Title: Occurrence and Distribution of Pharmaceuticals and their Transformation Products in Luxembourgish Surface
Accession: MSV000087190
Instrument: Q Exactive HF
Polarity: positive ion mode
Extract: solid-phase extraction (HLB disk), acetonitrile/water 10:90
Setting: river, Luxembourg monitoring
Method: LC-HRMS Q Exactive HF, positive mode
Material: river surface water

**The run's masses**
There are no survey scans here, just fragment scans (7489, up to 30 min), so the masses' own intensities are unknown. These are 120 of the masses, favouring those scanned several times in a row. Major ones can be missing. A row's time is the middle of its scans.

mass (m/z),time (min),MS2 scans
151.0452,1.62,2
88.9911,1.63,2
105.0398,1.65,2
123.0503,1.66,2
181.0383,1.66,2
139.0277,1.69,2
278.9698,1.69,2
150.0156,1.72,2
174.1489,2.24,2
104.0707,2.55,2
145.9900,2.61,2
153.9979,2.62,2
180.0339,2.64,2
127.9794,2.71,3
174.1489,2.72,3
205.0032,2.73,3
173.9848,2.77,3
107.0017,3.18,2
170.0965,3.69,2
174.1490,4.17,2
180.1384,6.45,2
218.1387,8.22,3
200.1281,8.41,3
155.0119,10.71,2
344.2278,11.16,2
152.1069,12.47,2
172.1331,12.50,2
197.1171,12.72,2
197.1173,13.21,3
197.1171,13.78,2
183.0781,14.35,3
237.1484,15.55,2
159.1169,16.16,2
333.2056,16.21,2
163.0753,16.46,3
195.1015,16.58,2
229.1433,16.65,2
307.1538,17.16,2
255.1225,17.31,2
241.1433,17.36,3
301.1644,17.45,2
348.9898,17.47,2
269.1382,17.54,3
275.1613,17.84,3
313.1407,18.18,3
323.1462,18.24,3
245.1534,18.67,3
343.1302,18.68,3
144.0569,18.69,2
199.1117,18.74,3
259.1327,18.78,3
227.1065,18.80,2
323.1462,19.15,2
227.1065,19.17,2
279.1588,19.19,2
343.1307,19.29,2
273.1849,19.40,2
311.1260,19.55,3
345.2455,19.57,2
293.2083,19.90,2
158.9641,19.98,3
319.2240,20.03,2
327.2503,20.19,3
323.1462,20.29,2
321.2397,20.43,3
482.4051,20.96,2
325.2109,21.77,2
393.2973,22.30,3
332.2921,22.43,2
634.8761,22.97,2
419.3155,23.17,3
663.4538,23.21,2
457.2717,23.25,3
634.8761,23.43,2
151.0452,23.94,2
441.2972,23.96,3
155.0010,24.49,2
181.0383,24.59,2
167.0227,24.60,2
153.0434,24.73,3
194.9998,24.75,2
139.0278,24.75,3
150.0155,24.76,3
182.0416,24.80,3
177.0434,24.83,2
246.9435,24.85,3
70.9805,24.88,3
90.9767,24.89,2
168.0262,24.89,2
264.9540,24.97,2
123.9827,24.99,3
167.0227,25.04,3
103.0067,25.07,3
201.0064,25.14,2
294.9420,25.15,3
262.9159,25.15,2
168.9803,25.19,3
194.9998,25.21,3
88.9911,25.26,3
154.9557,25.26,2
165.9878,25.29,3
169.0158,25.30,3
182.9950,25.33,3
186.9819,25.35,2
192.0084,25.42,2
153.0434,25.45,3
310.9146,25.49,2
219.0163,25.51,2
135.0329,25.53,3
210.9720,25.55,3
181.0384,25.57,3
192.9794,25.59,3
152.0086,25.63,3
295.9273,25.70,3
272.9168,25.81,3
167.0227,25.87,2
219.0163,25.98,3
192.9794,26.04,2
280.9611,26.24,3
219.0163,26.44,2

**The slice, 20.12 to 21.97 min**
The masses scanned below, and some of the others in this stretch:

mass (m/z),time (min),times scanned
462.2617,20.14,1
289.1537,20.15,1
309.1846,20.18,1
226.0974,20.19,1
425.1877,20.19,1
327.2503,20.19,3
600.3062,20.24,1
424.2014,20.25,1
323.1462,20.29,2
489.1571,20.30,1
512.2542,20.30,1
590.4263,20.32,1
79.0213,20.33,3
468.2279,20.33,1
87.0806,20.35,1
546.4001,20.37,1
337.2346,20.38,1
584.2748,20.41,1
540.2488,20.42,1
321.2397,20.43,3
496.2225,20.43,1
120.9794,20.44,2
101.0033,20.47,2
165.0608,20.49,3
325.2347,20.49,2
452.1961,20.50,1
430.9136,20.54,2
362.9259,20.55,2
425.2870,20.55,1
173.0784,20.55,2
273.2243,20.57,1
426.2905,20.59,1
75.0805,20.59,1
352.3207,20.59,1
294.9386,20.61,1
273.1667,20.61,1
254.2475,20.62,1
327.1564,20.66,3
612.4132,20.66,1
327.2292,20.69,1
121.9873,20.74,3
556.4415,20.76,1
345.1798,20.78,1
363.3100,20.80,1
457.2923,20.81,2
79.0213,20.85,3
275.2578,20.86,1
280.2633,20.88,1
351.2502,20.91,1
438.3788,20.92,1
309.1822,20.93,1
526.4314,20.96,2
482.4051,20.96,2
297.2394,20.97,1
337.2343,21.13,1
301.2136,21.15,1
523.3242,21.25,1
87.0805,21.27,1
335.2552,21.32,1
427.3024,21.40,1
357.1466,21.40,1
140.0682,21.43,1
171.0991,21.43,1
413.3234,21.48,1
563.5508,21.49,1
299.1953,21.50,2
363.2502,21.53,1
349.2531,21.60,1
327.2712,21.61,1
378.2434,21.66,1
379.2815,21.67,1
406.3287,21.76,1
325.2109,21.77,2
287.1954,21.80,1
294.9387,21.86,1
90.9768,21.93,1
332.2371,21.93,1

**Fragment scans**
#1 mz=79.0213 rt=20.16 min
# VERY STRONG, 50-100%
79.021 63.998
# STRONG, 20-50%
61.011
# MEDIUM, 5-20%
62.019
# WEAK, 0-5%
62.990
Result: Best structure, with high confidence: Dimethyl sulfoxide, C[S+](C)[O-] (C2H6OS, [M+H]+).
Candidates for C2H6OS [M+H]+, with the chance of each: 0.90 Dimethyl sulfoxide, C[S+](C)[O-]; 0.10 not listed

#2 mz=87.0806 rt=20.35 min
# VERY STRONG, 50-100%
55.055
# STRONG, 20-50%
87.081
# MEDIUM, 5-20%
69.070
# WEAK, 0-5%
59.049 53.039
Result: Assigned ions: 69.070 C5H9+, 55.055 C4H7+. Ion C5H11O+, likely [M+H]+ of C5H10O; structure open.
Candidates for C5H10O [M+H]+, with the chance of each: 0.06 Pentanal, CCCCC=O; 0.05 2-Pentanone, CCCC(C)=O; 0.05 Isovaleraldehyde, CC(C)CC=O; 0.84 not listed

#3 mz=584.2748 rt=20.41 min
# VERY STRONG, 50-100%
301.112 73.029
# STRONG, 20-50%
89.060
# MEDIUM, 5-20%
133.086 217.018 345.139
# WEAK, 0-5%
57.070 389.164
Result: Low-mass fragments fit 133.086 C6H13O3+, 89.060 C4H9O2+, 73.029 C3H5O2+.

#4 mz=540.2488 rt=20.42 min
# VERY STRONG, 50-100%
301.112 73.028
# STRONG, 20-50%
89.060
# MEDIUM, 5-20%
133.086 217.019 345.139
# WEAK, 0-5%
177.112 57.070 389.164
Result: Tentative formulas, best first: C23H44NO9P2+, score 0.39; C28H40NNaO6P+, score 0.12. Low-mass fragments fit 89.060 C4H9O2+, 73.028 C3H5O2+.

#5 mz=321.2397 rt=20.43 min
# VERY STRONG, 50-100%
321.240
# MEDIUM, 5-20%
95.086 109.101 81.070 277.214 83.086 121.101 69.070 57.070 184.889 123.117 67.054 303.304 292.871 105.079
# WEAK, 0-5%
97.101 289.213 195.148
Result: Ion formula probably C18H34NaO3+. This spectrum alone may not be enough to confirm it.
Candidates for C18H34O3 [M+Na]+, with the chance of each: 0.15 FA 18:1+1O, CCCCCCCCC1OC1CCCCCCCC(=O)O; 0.85 not listed

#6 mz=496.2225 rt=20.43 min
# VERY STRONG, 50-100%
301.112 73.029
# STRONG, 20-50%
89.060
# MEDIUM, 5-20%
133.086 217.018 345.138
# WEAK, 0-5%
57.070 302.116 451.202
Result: Tentative formulas, best first: C21H40NO8P2+, score 0.47; C21H38NO10S+, score 0.09. Low-mass fragments fit 133.086 C6H13O3+, 89.060 C4H9O2+, 73.029 C3H5O2+.

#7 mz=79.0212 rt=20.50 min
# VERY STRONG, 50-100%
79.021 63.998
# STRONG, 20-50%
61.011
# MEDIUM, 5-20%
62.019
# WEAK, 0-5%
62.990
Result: Best structure, with high confidence: Dimethyl sulfoxide, C[S+](C)[O-] (C2H6OS, [M+H]+).
Candidates for C2H6OS [M+H]+, with the chance of each: 0.90 Dimethyl sulfoxide, C[S+](C)[O-]; 0.10 not listed

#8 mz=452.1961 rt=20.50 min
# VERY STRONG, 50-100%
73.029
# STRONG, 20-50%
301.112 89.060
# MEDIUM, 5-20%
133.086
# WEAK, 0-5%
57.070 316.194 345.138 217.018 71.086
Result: Tentative formulas, best first: C19H36NO7P2+, score 0.72. Top candidate: [M+H]+ of C19H35NO7P2. Low-mass fragments fit 133.086 C6H13O3+, 89.060 C4H9O2+, 73.029 C3H5O2+.

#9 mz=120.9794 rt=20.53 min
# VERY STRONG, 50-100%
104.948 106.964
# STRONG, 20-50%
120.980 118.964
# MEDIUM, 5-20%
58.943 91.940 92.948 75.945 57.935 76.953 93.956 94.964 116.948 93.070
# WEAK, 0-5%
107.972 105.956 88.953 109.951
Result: Likely inorganic or metal-containing ion.

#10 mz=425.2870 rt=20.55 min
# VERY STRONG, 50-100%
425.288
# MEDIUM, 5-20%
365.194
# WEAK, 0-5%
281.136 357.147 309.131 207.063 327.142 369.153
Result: Ion formula C22H42NaO6+; adduct and structure open. Another ion of the same compound would help confirm this.

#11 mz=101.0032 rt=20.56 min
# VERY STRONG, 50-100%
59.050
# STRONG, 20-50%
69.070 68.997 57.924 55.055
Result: Ion formula C2H6NaOS+; adduct and structure open. Another ion of the same compound would help confirm this.

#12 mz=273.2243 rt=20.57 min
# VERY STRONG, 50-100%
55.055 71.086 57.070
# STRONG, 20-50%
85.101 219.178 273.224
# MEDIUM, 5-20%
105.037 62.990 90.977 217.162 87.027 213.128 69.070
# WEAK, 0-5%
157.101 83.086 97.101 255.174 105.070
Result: Fragments: 71.086 C5H11+, 55.055 C4H7+. Ion C16H33OS+, likely [M+H]+ of C16H32OS; structure open.

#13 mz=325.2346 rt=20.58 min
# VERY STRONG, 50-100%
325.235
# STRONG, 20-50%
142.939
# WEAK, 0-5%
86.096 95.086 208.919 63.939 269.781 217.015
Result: Ion formula C17H34NaO4+; adduct and structure open. Another ion of the same compound would help confirm this.

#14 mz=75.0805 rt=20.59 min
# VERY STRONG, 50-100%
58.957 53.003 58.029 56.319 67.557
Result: Ion C4H11O+, likely [M+H]+ of C4H10O; structure open.

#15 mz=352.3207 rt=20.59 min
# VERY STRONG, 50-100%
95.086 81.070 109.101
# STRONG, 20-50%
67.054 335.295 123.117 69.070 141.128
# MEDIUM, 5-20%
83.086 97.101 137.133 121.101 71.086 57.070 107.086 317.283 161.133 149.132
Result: Ion C22H42NO2+, likely [M+NH4]+ of C22H38O2; structure open.

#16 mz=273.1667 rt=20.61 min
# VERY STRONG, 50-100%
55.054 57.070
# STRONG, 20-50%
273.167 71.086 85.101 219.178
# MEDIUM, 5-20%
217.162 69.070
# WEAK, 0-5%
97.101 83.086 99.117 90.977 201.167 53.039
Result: Low-mass fragments fit 85.101 C6H13+, 71.086 C5H11+, 69.070 C5H9+, 57.070 C4H9+, 55.054 C4H7+.

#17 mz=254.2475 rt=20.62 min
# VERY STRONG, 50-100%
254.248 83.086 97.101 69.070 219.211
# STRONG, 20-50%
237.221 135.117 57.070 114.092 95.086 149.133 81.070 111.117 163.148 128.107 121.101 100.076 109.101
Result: Ion C16H32NO+, likely [M+H]+ of C16H31NO; structure open.

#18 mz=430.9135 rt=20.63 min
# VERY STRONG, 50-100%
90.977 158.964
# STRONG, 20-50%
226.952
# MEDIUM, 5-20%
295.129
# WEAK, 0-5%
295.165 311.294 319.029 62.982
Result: Likely salt cluster ion.

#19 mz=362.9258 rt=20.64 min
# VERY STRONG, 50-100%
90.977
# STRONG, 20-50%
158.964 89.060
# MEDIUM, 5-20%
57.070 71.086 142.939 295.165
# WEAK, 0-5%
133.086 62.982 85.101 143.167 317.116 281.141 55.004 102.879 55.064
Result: Likely salt cluster ion.

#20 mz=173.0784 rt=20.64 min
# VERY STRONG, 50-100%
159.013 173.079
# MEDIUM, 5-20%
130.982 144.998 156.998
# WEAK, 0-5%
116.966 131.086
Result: Ion formula probably C6H14NaO4+. Another ion of the same compound would help confirm this.

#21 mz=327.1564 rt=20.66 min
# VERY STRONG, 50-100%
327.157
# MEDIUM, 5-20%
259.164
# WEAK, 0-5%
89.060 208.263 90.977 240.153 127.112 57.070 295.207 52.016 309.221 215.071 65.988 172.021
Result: Ion formula probably C18H24NaO4+. A better scan would help confirm this.

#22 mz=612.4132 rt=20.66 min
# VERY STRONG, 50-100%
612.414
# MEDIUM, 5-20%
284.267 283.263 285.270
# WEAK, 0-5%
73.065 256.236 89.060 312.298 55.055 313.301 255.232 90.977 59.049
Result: Low-mass fragments fit 89.060 C4H9O2+, 73.065 C4H9O+, 55.055 C4H7+.

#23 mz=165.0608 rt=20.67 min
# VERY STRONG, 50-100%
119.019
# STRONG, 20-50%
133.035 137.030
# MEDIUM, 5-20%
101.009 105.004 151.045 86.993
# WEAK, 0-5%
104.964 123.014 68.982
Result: Reads as magnesium adduct ion (MgC4H13O5+).

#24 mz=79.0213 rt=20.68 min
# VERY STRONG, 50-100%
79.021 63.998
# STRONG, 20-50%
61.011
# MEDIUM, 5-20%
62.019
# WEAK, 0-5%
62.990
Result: Best structure, with high confidence: Dimethyl sulfoxide, C[S+](C)[O-] (C2H6OS, [M+H]+).
Candidates for C2H6OS [M+H]+, with the chance of each: 0.90 Dimethyl sulfoxide, C[S+](C)[O-]; 0.10 not listed

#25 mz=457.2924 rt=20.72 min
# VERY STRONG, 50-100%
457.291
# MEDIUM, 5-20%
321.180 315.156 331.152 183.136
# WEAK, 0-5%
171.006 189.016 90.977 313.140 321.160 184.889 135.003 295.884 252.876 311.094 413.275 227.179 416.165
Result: Ion C26H42NaO5+, likely [M+Na]+ of C26H42O5; structure open. A better scan would help confirm this.

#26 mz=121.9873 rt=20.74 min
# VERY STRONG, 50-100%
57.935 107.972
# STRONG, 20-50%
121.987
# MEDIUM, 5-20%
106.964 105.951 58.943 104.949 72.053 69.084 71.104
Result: Likely inorganic or metal-containing ion.

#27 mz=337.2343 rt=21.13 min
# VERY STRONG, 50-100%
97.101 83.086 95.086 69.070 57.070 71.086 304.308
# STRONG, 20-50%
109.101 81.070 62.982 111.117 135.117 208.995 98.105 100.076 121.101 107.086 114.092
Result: Low-mass fragments fit 97.101 C7H13+, 95.086 C7H11+, 83.086 C6H11+, 69.070 C5H9+, 57.070 C4H9+.

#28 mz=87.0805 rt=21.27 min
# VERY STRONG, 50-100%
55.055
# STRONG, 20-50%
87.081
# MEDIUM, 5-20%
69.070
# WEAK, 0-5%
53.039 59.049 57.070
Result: Assigned product ions: 69.070 C5H9+, 55.055 C4H7+. Ion C5H11O+, likely [M+H]+ of C5H10O; structure open.
Candidates for C5H10O [M+H]+, with the chance of each: 0.06 Pentanal, CCCCC=O; 0.05 2-Pentanone, CCCC(C)=O; 0.05 Isovaleraldehyde, CC(C)CC=O; 0.84 not listed

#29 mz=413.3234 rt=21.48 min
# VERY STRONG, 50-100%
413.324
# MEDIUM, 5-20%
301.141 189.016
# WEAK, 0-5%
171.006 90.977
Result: Ion formula probably C22H46NaO5+. Another ion of the same compound would help confirm this.

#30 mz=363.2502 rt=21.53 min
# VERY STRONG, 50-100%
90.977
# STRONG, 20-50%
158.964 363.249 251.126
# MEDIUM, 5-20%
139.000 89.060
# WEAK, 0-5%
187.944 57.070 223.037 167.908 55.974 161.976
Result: Ion formula C20H36NaO4+; adduct and structure open.

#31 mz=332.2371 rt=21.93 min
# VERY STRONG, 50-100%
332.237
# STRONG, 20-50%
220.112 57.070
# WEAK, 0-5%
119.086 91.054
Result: Ion C24H30N+, likely [M+H]+ of C24H29N; structure open.
Candidates for C24H29N [M+H]+, with the chance of each: 0.39 N-[2-(2,4,4-trimethylpentan-2-yl)phenyl]naphthalen-1-amine, CC(C)(C)CC(C)(C)c1ccccc1Nc1cccc2ccccc12; 0.04 2-(2,3-ditert-butylphenyl)-1-phenylpyrrole, CC(C)(C)c1cccc(-c2cccn2-c2ccccc2)c1C(C)(C)C; 0.57 not listed

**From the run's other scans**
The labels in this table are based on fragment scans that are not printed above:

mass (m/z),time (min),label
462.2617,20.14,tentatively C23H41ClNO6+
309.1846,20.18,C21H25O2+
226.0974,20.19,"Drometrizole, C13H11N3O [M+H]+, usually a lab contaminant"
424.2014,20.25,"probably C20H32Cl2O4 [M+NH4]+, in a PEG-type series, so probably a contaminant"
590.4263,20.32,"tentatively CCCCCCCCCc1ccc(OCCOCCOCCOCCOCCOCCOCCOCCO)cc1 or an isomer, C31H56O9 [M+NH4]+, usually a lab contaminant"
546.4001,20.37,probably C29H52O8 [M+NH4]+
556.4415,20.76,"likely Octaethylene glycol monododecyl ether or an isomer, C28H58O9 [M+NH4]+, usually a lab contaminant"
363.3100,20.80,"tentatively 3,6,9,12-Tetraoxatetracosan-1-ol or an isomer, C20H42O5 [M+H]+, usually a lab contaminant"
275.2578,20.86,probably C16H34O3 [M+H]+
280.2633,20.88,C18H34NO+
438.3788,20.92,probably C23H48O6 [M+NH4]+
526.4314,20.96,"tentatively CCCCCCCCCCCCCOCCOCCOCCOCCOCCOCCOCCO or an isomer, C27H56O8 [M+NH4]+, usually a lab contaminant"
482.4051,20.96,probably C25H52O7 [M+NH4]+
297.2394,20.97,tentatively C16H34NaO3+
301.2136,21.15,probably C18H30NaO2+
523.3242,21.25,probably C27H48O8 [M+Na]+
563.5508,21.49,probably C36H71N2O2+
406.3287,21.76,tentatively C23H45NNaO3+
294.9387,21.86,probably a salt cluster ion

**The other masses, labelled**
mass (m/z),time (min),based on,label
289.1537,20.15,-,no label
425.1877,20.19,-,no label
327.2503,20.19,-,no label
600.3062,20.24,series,"likely a PEG-type polymer or detergent, one of a series with steps of C2H4O"
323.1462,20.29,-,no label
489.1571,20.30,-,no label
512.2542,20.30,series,"likely a PEG-type polymer or detergent, one of a series with steps of C2H4O"
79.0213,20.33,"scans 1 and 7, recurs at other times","Dimethyl sulfoxide, C2H6OS [M+H]+, usually a lab contaminant (perhaps background, or a peak's tail)"
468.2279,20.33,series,"likely a PEG-type polymer or detergent, one of a series with steps of C2H4O"
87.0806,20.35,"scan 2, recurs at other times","probably C5H10O [M+H]+ (perhaps background, or a peak's tail)"
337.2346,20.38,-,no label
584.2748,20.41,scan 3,no label
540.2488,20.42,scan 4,no label
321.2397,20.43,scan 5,tentatively C18H34NaO3+
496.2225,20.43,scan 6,no label
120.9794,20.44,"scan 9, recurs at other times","probably an inorganic or metal-containing ion (perhaps background, or a peak's tail)"
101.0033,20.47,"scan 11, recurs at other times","probably C2H6NaOS+ (perhaps background, or a peak's tail)"
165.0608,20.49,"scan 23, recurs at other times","probably a magnesium adduct ion (perhaps background, or a peak's tail)"
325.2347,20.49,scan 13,probably C17H34NaO4+
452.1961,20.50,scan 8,no label
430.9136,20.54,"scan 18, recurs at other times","probably a salt cluster ion (perhaps background, or a peak's tail)"
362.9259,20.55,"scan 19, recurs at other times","probably a salt cluster ion (perhaps background, or a peak's tail)"
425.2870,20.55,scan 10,probably C22H42NaO6+
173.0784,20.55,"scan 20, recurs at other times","tentatively C6H14NaO4+ (perhaps background, or a peak's tail)"
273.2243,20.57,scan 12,probably C16H32OS [M+H]+
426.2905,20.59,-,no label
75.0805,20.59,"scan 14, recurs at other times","probably C4H10O [M+H]+ (perhaps background, or a peak's tail)"
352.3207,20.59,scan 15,probably C22H38O2 [M+NH4]+
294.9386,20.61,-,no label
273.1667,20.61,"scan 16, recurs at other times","no label (perhaps background, or a peak's tail)"
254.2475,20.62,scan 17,probably C16H31NO [M+H]+
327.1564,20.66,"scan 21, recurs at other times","tentatively C18H24NaO4+ (perhaps background, or a peak's tail)"
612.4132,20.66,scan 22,no label
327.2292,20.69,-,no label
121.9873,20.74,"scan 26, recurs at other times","probably an inorganic or metal-containing ion (perhaps background, or a peak's tail)"
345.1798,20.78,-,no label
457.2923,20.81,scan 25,probably C26H42O5 [M+Na]+
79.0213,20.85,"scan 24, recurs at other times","Dimethyl sulfoxide, C2H6OS [M+H]+, usually a lab contaminant (perhaps background, or a peak's tail)"
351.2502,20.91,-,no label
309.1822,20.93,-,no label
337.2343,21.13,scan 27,no label
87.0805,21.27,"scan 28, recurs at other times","probably C5H10O [M+H]+ (perhaps background, or a peak's tail)"
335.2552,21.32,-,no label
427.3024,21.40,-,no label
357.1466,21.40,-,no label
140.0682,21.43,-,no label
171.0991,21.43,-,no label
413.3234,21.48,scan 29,tentatively C22H46NaO5+
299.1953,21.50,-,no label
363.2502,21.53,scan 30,probably C20H36NaO4+
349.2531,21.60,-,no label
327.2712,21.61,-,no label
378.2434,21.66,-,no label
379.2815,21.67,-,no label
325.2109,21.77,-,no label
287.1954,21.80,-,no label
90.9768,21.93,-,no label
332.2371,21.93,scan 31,probably C24H29N [M+H]+